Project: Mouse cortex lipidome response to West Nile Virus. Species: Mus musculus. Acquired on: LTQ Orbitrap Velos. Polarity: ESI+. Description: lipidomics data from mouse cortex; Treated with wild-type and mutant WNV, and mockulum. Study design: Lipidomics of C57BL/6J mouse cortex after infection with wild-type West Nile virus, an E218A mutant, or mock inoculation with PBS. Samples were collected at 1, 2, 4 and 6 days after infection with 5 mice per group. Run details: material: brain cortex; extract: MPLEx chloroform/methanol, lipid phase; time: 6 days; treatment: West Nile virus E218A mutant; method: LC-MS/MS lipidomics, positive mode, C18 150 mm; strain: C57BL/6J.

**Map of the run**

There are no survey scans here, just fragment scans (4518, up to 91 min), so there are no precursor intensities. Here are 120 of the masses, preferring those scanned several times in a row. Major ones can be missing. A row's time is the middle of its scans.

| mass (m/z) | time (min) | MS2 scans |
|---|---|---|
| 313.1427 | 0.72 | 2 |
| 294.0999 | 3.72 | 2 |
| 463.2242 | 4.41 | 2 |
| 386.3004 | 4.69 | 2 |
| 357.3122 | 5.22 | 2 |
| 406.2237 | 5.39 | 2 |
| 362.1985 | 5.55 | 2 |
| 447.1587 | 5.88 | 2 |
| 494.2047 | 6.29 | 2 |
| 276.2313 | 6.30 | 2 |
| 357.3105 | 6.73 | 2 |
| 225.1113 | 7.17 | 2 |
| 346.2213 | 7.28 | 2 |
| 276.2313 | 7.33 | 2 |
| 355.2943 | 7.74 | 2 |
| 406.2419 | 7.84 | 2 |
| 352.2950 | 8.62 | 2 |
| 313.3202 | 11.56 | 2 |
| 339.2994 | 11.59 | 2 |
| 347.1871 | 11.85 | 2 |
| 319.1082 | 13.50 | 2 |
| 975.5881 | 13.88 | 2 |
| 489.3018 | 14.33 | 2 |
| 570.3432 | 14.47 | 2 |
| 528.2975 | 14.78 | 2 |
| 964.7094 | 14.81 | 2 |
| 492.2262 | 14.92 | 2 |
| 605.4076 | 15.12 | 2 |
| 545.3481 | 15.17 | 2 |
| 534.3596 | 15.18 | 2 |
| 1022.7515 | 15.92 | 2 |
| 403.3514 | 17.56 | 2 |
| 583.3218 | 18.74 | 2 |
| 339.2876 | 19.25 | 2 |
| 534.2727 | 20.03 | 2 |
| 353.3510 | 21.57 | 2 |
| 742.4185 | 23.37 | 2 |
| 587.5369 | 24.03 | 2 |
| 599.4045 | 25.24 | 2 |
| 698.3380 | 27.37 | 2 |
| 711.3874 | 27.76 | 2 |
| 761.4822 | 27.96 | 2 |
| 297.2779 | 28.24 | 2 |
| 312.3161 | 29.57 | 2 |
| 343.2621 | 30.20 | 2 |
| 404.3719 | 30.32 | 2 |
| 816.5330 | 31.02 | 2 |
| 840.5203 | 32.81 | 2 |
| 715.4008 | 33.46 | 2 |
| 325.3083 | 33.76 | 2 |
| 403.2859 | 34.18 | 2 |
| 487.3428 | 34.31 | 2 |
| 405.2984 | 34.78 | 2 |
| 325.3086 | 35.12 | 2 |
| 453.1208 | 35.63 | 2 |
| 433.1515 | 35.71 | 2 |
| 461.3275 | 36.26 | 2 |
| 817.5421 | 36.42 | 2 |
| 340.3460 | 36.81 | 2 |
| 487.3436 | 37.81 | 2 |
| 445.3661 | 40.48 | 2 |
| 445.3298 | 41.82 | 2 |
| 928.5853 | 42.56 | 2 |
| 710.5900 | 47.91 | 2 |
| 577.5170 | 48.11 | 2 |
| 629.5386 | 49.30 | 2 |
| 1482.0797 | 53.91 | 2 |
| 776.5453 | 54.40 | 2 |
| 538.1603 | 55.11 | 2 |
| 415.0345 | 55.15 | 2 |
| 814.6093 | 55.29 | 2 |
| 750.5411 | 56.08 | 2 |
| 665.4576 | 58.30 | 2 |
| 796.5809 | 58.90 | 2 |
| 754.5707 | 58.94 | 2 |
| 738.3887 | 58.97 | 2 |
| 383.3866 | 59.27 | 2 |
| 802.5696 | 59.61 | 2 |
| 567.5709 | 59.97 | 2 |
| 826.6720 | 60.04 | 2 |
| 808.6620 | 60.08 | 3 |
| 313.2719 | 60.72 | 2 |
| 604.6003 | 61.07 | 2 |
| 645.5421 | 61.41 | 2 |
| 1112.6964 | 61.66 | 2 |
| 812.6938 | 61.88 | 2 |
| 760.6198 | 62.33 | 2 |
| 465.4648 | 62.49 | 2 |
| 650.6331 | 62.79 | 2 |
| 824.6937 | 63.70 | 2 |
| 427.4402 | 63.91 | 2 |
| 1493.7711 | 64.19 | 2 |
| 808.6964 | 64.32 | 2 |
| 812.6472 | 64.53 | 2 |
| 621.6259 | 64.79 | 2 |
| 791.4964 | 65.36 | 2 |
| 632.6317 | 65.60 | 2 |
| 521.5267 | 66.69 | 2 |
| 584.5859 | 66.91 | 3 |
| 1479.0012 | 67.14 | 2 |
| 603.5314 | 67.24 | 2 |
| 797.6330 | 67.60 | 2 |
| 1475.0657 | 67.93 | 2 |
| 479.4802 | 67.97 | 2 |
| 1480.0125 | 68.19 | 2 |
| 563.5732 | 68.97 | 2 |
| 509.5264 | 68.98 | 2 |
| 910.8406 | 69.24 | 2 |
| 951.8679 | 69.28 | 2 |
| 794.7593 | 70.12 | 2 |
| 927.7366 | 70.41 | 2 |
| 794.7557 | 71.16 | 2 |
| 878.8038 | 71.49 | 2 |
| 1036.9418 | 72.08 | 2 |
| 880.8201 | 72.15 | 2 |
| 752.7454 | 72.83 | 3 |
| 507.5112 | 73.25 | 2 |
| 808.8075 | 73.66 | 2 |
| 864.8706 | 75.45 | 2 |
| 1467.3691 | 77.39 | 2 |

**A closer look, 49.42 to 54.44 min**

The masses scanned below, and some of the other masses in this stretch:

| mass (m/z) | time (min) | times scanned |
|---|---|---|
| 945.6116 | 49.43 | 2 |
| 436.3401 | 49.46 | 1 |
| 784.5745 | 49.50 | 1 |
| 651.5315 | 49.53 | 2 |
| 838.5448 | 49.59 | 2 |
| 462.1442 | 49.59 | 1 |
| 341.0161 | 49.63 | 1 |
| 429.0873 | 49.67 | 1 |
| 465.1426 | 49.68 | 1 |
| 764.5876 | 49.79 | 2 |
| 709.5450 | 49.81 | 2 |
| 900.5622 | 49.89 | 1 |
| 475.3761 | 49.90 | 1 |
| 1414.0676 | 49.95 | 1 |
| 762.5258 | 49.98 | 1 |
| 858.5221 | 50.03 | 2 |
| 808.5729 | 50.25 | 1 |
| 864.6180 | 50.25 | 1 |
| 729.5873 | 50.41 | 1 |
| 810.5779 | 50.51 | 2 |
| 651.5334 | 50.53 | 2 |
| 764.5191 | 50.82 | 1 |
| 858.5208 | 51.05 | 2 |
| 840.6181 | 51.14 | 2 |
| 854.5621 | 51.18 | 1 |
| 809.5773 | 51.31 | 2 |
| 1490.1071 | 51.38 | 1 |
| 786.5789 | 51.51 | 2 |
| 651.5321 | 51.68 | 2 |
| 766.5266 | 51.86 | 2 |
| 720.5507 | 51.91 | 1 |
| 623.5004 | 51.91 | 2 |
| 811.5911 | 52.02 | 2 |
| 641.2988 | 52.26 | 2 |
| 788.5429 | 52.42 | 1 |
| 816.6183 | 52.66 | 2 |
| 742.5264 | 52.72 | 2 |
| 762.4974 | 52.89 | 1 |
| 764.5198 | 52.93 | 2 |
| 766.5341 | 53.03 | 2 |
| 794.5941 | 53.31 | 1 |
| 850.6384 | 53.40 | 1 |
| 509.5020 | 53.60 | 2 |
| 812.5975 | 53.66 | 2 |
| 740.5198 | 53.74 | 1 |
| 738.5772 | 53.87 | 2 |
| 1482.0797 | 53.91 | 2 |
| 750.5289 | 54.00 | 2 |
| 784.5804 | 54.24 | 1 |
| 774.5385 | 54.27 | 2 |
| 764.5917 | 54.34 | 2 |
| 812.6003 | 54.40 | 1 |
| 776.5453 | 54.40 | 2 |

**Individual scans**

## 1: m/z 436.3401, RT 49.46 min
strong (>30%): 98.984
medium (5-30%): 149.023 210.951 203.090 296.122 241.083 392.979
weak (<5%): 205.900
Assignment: Tentative composition C26H46NO4+. Much of the strong signal is not assigned to this ion.

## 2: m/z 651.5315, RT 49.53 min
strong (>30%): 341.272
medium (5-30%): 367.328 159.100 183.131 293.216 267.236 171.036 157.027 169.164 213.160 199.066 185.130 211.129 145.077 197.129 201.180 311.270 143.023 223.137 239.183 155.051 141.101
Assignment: Composition C43H71O4+; not identified further. A better scan would help confirm this. Much of the strong signal is not assigned to this ion.

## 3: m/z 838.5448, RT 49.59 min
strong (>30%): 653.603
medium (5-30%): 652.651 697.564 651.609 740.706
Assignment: Tentative composition C46H79NO10P+. What was isolated is the M+2 isotope of that ion.

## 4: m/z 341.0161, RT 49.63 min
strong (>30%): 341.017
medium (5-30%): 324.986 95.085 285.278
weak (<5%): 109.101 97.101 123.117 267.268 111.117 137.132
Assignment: Small ions: 137.132 C10H17+, 123.117 C9H15+, 111.117 C8H15+, 109.101 C8H13+, 97.101 C7H13+, 95.085 C7H11+.

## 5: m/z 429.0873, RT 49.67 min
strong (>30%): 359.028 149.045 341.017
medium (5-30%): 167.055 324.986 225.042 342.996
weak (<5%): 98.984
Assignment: Likely siloxane background ion. Estimated probability 0.95.

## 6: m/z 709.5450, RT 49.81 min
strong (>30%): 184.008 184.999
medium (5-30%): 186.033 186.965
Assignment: Tentative composition C37H78N2O8P+.

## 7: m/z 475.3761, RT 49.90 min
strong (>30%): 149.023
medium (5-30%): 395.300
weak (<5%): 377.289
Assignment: Likely formula C30H50O4 ([M+H]+, ion C30H51O4+). Estimated probability 0.87. Likely class: Benzene and substituted derivatives.
Possible structures for C30H50O4 [M+H]+ (probability):
  Diundecyl phthalate, CCCCCCCCCCCOC(=O)c1ccccc1C(=O)OCCCCCCCCCCC 0.20
  2-docosoxycarbonylbenzoic acid, CCCCCCCCCCCCCCCCCCCCCCOC(=O)c1ccccc1C(=O)O 0.09
  bis(9-methyldecyl) benzene-1,2-dicarboxylate, CC(C)CCCCCCCCOC(=O)c1ccccc1C(=O)OCCCCCCCCC(C)C 0.05
  something else 0.66
Peaks:
  149.023 C8H5O3+

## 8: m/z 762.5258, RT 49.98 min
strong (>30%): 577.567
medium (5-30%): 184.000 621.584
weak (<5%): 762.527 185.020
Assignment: Likely formula C40H76NO10P ([M+H]+, ion C40H77NO10P+). Estimated probability 0.89. Likely class: Glycerophospholipids. A better scan would help confirm this.
Peaks:
  762.527 C40H77NO10P+ precursor
  184.000 C3H7NO6P+

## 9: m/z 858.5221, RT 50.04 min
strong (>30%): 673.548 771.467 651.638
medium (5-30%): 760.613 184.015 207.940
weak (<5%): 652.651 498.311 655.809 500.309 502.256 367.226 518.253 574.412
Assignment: Composition C46H78NNaO10P+; not identified further. A better scan would help confirm this.

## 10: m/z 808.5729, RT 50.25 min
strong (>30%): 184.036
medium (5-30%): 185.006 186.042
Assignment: Tentatively the lipid PC 38:6 (C46H80NO8P, [M+H]+). What was isolated is the M+2 isotope of that ion. Estimated probability 0.58.

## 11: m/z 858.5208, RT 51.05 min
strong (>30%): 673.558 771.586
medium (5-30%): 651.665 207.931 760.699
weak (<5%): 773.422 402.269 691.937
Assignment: Composition C46H78NNaO10P+; not identified further. A better scan would help confirm this. Much of the strong signal is not assigned to this ion.

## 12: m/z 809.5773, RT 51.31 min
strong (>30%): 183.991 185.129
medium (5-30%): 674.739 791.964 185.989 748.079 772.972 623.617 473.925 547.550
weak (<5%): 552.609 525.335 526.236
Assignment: Tentative composition C45H82N2O8P+.

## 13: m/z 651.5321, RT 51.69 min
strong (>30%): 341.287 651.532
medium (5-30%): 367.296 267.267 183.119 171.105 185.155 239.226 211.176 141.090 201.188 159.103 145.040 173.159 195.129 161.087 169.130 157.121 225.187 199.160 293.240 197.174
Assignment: Composition C43H71O4+; not identified further. A better scan would help confirm this. Much of the strong signal is not assigned to this ion.

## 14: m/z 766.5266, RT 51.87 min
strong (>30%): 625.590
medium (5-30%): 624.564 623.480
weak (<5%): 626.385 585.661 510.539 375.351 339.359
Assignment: Composition C43H75NO8P+; not identified further. What was isolated is the M+2 isotope of that ion.

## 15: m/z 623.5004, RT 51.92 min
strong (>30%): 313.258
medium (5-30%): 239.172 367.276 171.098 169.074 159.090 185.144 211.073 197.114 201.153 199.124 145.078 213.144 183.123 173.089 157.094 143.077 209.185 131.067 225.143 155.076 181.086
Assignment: Composition C41H67O4+; not identified further. A better scan would help confirm this. Much of the strong signal is not assigned to this ion.

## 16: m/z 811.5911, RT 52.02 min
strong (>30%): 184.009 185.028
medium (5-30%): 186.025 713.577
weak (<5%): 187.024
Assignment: Tentative composition C45H84N2O8P+.

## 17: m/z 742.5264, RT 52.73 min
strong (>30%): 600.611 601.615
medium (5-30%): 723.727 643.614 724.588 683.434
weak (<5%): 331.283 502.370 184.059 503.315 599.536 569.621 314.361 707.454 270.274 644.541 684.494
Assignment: Tentative composition C41H75NO8P+. What was isolated is the M+2 isotope of that ion.

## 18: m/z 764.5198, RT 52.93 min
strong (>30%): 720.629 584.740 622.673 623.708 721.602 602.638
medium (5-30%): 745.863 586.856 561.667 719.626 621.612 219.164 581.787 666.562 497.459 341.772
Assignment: Tentative composition C43H75NO8P+. Much of the strong signal is not assigned to this ion.

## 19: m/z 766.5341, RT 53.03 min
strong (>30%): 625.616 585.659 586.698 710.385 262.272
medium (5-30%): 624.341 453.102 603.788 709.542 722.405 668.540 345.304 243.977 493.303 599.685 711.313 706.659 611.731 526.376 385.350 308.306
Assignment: Composition C43H77NO8P+; not identified further. A better scan would help confirm this.

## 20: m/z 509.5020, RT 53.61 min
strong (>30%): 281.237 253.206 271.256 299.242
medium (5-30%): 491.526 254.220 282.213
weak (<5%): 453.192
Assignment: Composition C32H65N2O2+; not identified further. A better scan would help confirm this.

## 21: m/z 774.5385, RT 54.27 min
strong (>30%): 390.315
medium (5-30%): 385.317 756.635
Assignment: Composition C45H77NO7P+; not identified further. Estimated probability 0.96. Likely class: Glycerophospholipids. A better scan would help confirm this.
Peaks:
  390.315 C28H40N+

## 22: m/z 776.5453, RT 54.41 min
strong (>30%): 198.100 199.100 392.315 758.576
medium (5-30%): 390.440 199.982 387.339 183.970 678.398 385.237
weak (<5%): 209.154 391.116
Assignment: Tentative composition C45H77NO7P+. What was isolated is the M+2 isotope of that ion. Estimated probability 0.58.

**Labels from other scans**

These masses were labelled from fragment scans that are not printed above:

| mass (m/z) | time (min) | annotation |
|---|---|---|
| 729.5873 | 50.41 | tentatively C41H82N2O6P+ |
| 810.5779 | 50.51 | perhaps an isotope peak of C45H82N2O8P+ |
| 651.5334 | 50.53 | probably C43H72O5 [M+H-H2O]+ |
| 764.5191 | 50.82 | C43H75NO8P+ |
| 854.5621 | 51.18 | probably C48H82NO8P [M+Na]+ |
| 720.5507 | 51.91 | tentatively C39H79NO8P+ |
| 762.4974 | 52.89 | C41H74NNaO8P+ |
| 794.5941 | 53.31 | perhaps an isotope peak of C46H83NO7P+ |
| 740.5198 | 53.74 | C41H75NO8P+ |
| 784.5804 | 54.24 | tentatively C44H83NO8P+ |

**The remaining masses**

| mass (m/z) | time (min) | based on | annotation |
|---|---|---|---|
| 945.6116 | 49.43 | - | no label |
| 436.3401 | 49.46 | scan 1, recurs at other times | tentatively C26H46NO4+ (the spectrum may be mixed) (perhaps background, or a peak's tail) |
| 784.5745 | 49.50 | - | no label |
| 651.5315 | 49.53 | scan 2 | probably C43H71O4+ (the spectrum may be mixed) |
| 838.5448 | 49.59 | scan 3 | perhaps an isotope peak of C46H79NO10P+ |
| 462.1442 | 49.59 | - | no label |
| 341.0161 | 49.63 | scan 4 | no label |
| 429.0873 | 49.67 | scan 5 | probably a siloxane background ion |
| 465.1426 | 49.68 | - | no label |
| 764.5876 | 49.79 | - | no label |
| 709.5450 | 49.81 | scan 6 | tentatively C37H78N2O8P+ |
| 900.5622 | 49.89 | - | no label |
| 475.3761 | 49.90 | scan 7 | probably C30H50O4 [M+H]+ |
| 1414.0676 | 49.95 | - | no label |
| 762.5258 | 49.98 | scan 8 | probably C40H76NO10P [M+H]+ |
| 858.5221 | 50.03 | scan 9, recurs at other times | probably C46H78NNaO10P+ (perhaps background, or a peak's tail) |
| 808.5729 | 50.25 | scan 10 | perhaps an isotope peak of C46H81NO8P+ |
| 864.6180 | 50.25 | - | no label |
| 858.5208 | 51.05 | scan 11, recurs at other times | probably C46H78NNaO10P+ (the spectrum may be mixed) (perhaps background, or a peak's tail) |
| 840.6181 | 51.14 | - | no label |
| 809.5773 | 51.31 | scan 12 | tentatively C45H82N2O8P+ |
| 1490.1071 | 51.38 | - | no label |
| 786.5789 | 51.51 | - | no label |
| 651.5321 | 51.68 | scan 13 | probably C43H71O4+ (the spectrum may be mixed) |
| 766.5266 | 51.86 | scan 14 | perhaps an isotope peak of C43H75NO8P+ |
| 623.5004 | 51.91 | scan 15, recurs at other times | probably C41H67O4+ (the spectrum may be mixed) (perhaps background, or a peak's tail) |
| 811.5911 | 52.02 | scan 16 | tentatively C45H84N2O8P+ |
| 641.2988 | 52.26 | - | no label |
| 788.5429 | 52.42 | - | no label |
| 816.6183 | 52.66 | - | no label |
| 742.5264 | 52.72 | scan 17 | perhaps an isotope peak of C41H75NO8P+ |
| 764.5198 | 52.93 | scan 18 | tentatively C43H75NO8P+ (the spectrum may be mixed) |
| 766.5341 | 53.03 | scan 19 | probably C43H77NO8P+ |
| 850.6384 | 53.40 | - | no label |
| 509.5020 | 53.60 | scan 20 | probably C32H65N2O2+ |
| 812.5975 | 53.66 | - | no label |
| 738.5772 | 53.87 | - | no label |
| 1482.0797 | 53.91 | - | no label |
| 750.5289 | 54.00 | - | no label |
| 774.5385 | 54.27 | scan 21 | probably C45H77NO7P+ |
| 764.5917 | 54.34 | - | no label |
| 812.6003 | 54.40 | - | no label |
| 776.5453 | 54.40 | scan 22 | perhaps an isotope peak of C45H77NO7P+ |